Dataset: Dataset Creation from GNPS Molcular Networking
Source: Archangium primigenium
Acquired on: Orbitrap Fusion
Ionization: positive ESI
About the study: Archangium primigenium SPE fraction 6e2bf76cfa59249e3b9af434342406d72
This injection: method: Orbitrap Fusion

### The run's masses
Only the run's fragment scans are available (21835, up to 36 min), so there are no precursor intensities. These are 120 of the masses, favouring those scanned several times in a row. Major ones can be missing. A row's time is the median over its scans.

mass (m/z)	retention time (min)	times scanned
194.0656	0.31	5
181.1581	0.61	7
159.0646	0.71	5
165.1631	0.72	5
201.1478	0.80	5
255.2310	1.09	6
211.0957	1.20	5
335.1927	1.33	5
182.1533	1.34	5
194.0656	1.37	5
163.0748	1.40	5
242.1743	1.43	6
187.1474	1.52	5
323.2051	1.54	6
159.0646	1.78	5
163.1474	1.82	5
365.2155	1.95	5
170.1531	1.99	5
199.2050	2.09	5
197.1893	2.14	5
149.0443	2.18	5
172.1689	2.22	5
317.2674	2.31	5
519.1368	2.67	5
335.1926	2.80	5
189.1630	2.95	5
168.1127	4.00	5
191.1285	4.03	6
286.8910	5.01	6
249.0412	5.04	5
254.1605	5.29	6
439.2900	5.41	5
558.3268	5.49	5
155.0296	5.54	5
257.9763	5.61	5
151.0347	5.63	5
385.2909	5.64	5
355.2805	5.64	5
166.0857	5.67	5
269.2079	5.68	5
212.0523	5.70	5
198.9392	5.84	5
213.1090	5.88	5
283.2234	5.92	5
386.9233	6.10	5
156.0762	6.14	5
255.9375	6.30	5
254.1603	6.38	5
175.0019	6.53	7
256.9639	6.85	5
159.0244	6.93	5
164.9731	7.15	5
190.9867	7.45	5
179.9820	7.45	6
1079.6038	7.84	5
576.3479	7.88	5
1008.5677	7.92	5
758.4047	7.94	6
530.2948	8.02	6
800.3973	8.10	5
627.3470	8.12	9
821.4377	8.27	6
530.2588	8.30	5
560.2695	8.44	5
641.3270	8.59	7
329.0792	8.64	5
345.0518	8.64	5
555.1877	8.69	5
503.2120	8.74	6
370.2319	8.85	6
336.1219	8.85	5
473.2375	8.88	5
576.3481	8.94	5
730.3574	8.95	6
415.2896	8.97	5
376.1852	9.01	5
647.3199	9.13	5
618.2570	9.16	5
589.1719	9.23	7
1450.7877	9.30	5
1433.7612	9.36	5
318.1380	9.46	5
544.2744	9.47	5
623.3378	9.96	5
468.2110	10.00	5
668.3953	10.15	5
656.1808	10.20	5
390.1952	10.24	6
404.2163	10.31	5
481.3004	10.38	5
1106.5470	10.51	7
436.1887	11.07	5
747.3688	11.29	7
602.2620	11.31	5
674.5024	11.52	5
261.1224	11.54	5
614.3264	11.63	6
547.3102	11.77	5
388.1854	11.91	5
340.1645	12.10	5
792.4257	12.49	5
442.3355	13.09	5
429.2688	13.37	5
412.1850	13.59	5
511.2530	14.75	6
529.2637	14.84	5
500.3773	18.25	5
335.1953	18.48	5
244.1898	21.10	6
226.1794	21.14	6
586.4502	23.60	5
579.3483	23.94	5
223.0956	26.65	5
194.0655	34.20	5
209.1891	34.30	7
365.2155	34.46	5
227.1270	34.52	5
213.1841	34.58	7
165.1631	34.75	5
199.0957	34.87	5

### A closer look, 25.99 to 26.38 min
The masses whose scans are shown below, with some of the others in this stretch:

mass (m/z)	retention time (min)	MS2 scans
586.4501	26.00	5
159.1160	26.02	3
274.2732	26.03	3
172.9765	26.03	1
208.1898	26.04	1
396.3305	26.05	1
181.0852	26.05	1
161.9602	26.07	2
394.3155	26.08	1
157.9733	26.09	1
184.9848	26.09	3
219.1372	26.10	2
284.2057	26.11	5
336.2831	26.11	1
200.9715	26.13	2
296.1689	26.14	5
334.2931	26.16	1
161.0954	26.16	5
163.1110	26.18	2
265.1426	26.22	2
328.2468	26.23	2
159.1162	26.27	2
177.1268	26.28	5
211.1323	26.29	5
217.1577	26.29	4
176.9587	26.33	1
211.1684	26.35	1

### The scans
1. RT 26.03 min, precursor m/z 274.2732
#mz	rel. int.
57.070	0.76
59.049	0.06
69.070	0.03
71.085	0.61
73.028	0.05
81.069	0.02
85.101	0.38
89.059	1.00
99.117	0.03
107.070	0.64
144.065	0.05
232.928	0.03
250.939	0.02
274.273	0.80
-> Ion formula C16H36NO2+; adduct and structure open. (p = 1.00).
Fragment ions: 274.273 = precursor; 85.101 = C6H13+; 73.028 = C3H5O2+; 71.085 = C5H11+; 59.049 = C3H7O+; 57.070 = C4H9+

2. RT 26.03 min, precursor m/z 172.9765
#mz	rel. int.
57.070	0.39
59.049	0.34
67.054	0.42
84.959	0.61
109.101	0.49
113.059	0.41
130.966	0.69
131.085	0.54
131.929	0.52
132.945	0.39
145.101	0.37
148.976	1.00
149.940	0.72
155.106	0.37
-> Neutral losses: C2H2O to 130.966.

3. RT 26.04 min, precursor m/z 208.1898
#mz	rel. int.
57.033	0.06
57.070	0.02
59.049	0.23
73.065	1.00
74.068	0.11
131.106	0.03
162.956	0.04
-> C10H26NO3+; most likely C10H22O3 as [M+NH4]+. No structure assigned. (p = 0.89). Likely class: Organooxygen compounds.
Fragment ions: 73.065 = C4H9O+; 59.049 = C3H7O+; 57.033 = C3H5O+

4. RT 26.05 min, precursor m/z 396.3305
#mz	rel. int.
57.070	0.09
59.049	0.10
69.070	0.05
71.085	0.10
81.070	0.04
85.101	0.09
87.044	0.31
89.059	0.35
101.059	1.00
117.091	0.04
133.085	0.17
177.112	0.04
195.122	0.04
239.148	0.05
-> C20H46NO6+; most likely C20H42O6 as [M+NH4]+. No structure assigned. (p = 0.87). Likely class: Organooxygen compounds.
Fragment ions: 239.148 = C10H23O6+; 195.122 = C8H19O5+; 133.085 = C6H13O3+; 101.059 = C5H9O2+; 89.059 = C4H9O2+; 87.044 = C4H7O2+; 85.101 = C6H13+; 71.085 = C5H11+; 69.070 = C5H9+; 59.049 = C3H7O+; 57.070 = C4H9+
Candidates for C20H42O6 [M+NH4]+, with the chance of each: 2-[2-[2-[2-(2-decoxyethoxy)ethoxy]ethoxy]ethoxy]ethanol, CCCCCCCCCCOCCOCCOCCOCCOCCO: 0.21; CCCCCCCCC(C)OCCOCCOCCOCCOCCO: 0.06; CCCCCCC(C)CCOCCOCCOCCOCCOCCO: 0.03; something else: 0.70

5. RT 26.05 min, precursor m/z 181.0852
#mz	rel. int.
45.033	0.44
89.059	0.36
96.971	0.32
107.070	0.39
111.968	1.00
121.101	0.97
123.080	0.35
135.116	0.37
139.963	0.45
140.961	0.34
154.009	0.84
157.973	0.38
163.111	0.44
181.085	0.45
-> C10H13O3+; most likely C10H12O3 as [M+H]+. No structure assigned.

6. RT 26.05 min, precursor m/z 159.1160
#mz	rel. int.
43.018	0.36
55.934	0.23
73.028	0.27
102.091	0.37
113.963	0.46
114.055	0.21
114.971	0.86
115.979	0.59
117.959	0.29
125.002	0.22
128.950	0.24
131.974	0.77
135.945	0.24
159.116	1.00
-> Tentative composition C12H15+. May be an in-source fragment. Some main peaks are unassigned, so the spectrum may be mixed.

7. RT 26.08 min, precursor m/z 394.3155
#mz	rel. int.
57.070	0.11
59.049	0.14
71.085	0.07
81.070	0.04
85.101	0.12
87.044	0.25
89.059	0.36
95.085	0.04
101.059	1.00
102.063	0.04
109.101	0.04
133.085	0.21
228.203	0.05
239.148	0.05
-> Fragments with one fitting formula: 133.085 C6H13O3+, 101.059 C5H9O2+, 89.059 C4H9O2+, 87.044 C4H7O2+, 85.101 C6H13+, 71.085 C5H11+, 59.049 C3H7O+, 57.070 C4H9+. Possible markers: 133.085 (polyethylene glycol unit), 89.059 (polyethylene glycol unit). Candidate ion formulas, none certain: C20H44NO6+ 0.38.

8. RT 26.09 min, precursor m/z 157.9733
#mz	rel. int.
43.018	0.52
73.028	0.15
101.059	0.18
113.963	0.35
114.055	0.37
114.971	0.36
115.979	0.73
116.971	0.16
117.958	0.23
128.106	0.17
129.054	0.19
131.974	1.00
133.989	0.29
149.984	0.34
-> Not annotated.

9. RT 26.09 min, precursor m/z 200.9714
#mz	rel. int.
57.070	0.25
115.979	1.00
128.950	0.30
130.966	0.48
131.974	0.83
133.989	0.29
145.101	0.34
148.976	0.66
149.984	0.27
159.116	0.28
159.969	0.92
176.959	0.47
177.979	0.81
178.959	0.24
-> Likely inorganic or metal-containing ion. (p = 0.80)

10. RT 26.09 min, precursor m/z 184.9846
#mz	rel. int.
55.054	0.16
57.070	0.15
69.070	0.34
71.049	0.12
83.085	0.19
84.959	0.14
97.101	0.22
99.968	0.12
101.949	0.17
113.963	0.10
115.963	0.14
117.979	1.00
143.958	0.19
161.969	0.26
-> No confident match or formula.

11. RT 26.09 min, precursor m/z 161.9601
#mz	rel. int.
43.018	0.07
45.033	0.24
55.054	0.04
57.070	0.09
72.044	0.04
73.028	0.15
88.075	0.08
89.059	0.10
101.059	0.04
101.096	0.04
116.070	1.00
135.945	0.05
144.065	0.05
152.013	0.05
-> Unknown.

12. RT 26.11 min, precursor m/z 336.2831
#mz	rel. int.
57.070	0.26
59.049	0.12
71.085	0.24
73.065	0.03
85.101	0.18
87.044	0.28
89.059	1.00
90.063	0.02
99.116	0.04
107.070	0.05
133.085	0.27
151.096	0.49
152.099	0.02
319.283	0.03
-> Fragments with one fitting formula: 133.085 C6H13O3+, 89.059 C4H9O2+, 87.044 C4H7O2+, 85.101 C6H13+, 71.085 C5H11+, 59.049 C3H7O+, 57.070 C4H9+. Possible markers: 133.085 (polyethylene glycol unit), 89.059 (polyethylene glycol unit).

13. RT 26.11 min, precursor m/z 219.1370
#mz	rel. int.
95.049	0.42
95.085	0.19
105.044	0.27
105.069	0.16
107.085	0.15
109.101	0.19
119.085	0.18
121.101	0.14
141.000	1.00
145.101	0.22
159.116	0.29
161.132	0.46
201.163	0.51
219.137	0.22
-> C14H19O2+; most likely C14H18O2 as [M+H]+. No structure assigned. (p = 0.77).
Fragment ions: 219.137 = precursor; 161.132 = C12H17+ (loss of C2H2O2); 159.116 = C12H15+ (loss of C2H4O2); 145.101 = C11H13+ (loss of C3H6O2); 121.101 = C9H13+ (loss of C5H6O2); 119.085 = C9H11+; 109.101 = C8H13+; 107.085 = C8H11+; 105.069 = C8H9+; 95.085 = C7H11+; 95.049 = C6H7O+

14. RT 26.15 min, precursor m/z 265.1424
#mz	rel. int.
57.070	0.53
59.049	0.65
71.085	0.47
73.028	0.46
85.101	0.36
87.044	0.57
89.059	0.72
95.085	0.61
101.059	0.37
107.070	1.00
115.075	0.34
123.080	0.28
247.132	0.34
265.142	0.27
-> Ion formula C15H21O4+; adduct and structure open. (p = 1.00).
Fragment ions: 265.142 = precursor; 247.132 = C15H19O3+ (loss of H2O); 123.080 = C8H11O+; 115.075 = C6H11O2+; 107.070 = C4H11O3+; 101.059 = C5H9O2+; 95.085 = C7H11+; 87.044 = C4H7O2+; 85.101 = C6H13+; 73.028 = C3H5O2+; 71.085 = C5H11+; 59.049 = C3H7O+; 57.070 = C4H9+

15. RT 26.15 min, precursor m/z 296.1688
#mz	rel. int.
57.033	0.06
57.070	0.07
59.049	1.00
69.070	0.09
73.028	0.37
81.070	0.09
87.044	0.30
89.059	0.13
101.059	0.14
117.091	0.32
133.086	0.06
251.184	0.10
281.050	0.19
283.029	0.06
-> C12H26NO7+; most likely C12H22O7 as [M+NH4]+. No structure assigned. (p = 0.95).
Fragment ions: 133.086 = C6H13O3+; 117.091 = C6H13O2+; 101.059 = C5H9O2+; 89.059 = C4H9O2+; 87.044 = C4H7O2+; 81.070 = C6H9+; 73.028 = C3H5O2+; 69.070 = C5H9+; 59.049 = C3H7O+; 57.070 = C4H9+; 57.033 = C3H5O+

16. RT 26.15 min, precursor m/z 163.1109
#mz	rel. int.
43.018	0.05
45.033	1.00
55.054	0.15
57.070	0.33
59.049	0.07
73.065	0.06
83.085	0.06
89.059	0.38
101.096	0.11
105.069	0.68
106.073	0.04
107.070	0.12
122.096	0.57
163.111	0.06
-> Ion formula C11H15O+; adduct and structure open. (p = 0.99).
Fragment ions: 163.111 = precursor; 105.069 = C8H9+ (loss of C3H6O); 83.085 = C6H11+ (loss of C5H4O); 73.065 = C4H9O+ (loss of C7H6); 59.049 = C3H7O+; 57.070 = C4H9+; 55.054 = C4H7+; 45.033 = C2H5O+; 43.018 = C2H3O+

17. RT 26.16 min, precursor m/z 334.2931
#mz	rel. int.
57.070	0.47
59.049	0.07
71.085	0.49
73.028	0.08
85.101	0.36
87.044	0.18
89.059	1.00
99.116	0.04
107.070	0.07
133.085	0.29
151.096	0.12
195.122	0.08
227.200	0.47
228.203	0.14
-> Tentative composition C18H40NO4+. (p = 0.59).
Fragment ions: 151.096 = C6H15O4+; 107.070 = C4H11O3+; 87.044 = C4H7O2+; 85.101 = C6H13+; 73.028 = C3H5O2+; 71.085 = C5H11+; 59.049 = C3H7O+; 57.070 = C4H9+
Candidates for C18H36O4 [M+NH4]+, with the chance of each: 2-[2-(2-dodec-1-enoxyethoxy)ethoxy]ethanol, CCCCCCCCCCC=COCCOCCOCCO: 0.25; something else: 0.75

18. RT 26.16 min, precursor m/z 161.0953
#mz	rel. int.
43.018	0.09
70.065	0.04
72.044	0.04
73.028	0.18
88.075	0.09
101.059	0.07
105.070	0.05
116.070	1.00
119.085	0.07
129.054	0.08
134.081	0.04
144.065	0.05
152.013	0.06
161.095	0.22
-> Ion formula C11H13O+; adduct and structure open. Another ion of the same compound would help confirm this. Some main peaks are unassigned, so the spectrum may be mixed.

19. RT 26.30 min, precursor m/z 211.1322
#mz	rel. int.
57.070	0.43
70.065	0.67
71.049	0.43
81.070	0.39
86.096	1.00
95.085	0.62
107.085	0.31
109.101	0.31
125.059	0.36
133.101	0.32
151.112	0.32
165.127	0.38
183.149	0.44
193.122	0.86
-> Neutral losses: H2O to 193.122, CH2O2 to 165.127, C2H4O2 to 151.112. Fragments with one fitting formula: 165.127 C11H17O+, 151.112 C10H15O+, 133.101 C10H13+, 125.059 C7H9O2+, 109.101 C8H13+, 107.085 C8H11+, 95.085 C7H11+, 86.096 C5H12N+, 81.070 C6H9+, 71.049 C4H7O+, 57.070 C4H9+. Possible markers: 86.096 (leucine or isoleucine immonium).

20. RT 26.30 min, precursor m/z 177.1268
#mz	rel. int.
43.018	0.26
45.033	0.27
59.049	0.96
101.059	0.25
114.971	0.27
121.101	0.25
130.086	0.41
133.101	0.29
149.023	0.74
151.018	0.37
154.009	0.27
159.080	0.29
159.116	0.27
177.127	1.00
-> C12H17O+; most likely C12H16O as [M+H]+. No structure assigned.

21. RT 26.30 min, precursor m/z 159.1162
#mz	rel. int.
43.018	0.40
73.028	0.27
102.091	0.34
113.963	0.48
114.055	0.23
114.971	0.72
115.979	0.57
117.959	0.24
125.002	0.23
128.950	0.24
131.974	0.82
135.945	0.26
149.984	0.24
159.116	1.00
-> Ion formula C12H15+; adduct and structure open. Another ion of the same compound would help confirm this. Some main peaks are unassigned, so the spectrum may be mixed.

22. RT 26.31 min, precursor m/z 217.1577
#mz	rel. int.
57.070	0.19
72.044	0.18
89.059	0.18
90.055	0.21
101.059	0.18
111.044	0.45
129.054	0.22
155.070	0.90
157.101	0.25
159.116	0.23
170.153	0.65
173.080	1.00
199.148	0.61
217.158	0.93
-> Tentative composition C15H21O+.

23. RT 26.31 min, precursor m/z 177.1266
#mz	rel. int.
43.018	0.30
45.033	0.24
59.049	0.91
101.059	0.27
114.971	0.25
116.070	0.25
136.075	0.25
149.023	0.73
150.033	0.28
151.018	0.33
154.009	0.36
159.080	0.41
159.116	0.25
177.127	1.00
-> C12H17O+; most likely C12H16O as [M+H]+. No structure assigned.

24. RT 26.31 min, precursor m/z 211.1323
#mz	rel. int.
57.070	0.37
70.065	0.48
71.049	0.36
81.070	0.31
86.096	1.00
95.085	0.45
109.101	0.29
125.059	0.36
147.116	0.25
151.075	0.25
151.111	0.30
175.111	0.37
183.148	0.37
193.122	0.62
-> Neutral losses: H2O to 193.122, 2 H2O to 175.111, C2H4O2 to 151.111, CH2O2 + H2O to 147.116. Fragments with one fitting formula: 151.111 C10H15O+, 151.075 C9H11O2+, 147.116 C11H15+, 125.059 C7H9O2+, 109.101 C8H13+, 95.085 C7H11+, 86.096 C5H12N+, 81.070 C6H9+, 71.049 C4H7O+, 57.070 C4H9+. Possible markers: 86.096 (leucine or isoleucine immonium).

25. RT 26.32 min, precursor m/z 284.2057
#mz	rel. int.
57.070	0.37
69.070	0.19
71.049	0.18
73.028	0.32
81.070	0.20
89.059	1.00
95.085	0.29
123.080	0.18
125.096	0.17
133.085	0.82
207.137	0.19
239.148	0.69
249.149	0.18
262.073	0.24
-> Tentative composition C12H30NO6+. This spectrum alone may not be enough to confirm it. (p = 0.77).
Fragment ions: 239.148 = C10H23O6+ (loss of C2H7N); 133.085 = C6H13O3+; 125.096 = C8H13O+; 123.080 = C8H11O+; 95.085 = C7H11+; 89.059 = C4H9O2+; 81.070 = C6H9+; 73.028 = C3H5O2+; 71.049 = C4H7O+; 69.070 = C5H9+; 57.070 = C4H9+
Candidates for C12H26O6 [M+NH4]+, with the chance of each: 3,6,9,12,15-Pentaoxaheptadecan-1-ol, CCOCCOCCOCCOCCOCCO: 0.39; something else: 0.61

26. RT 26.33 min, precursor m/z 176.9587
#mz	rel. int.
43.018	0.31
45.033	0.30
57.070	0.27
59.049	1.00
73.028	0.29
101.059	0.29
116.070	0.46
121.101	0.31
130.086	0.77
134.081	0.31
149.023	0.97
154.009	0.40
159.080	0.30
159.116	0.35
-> Unassigned.

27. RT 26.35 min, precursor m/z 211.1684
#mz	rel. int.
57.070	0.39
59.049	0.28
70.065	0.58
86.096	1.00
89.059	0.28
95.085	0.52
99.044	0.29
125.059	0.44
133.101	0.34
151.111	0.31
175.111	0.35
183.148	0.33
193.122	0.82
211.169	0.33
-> Fragments with one fitting formula: 151.111 C10H15O+, 125.059 C7H9O2+, 99.044 C5H7O2+, 95.085 C7H11+, 89.059 C4H9O2+, 59.049 C3H7O+, 57.070 C4H9+. Possible markers: 89.059 (polyethylene glycol unit).

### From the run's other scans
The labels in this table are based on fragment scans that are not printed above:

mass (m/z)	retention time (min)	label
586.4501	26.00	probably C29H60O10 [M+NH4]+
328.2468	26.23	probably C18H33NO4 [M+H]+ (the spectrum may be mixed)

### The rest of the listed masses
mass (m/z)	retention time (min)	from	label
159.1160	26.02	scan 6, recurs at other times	tentatively C12H15+ (the spectrum may be mixed) (perhaps background, or a peak's tail)
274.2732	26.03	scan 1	C16H36NO2+
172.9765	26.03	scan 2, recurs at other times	unknown (perhaps background, or a peak's tail)
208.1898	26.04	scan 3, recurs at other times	probably C10H22O3 [M+NH4]+ (perhaps background, or a peak's tail)
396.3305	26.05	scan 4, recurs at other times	probably C20H42O6 [M+NH4]+ (perhaps background, or a peak's tail)
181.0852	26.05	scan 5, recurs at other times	probably C10H12O3 [M+H]+ (perhaps background, or a peak's tail)
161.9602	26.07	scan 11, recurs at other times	unknown (perhaps background, or a peak's tail)
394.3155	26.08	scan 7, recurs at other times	unknown (perhaps background, or a peak's tail)
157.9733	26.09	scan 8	unknown
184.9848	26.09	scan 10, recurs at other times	unknown (perhaps background, or a peak's tail)
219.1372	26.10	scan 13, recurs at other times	probably C14H18O2 [M+H]+ (perhaps background, or a peak's tail)
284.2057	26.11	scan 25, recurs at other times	tentatively C12H30NO6+ (perhaps background, or a peak's tail)
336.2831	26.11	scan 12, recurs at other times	unknown (perhaps background, or a peak's tail)
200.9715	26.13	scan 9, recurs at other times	probably an inorganic or metal-containing ion (perhaps background, or a peak's tail)
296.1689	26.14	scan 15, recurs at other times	probably C12H22O7 [M+NH4]+ (perhaps background, or a peak's tail)
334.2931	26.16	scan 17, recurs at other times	tentatively C18H40NO4+ (perhaps background, or a peak's tail)
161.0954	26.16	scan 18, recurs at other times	probably C11H13O+ (the spectrum may be mixed) (perhaps background, or a peak's tail)
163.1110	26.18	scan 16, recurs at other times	C11H15O+ (perhaps background, or a peak's tail)
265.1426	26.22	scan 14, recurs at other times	C15H21O4+ (perhaps background, or a peak's tail)
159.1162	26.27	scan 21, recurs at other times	probably C12H15+ (the spectrum may be mixed) (perhaps background, or a peak's tail)
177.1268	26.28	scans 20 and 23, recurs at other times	probably C12H16O [M+H]+ (perhaps background, or a peak's tail)
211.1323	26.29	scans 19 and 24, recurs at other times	unknown (perhaps background, or a peak's tail)
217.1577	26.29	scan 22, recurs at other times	tentatively C15H21O+ (perhaps background, or a peak's tail)
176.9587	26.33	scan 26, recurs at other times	unknown (perhaps background, or a peak's tail)
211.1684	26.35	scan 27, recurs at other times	unknown (perhaps background, or a peak's tail)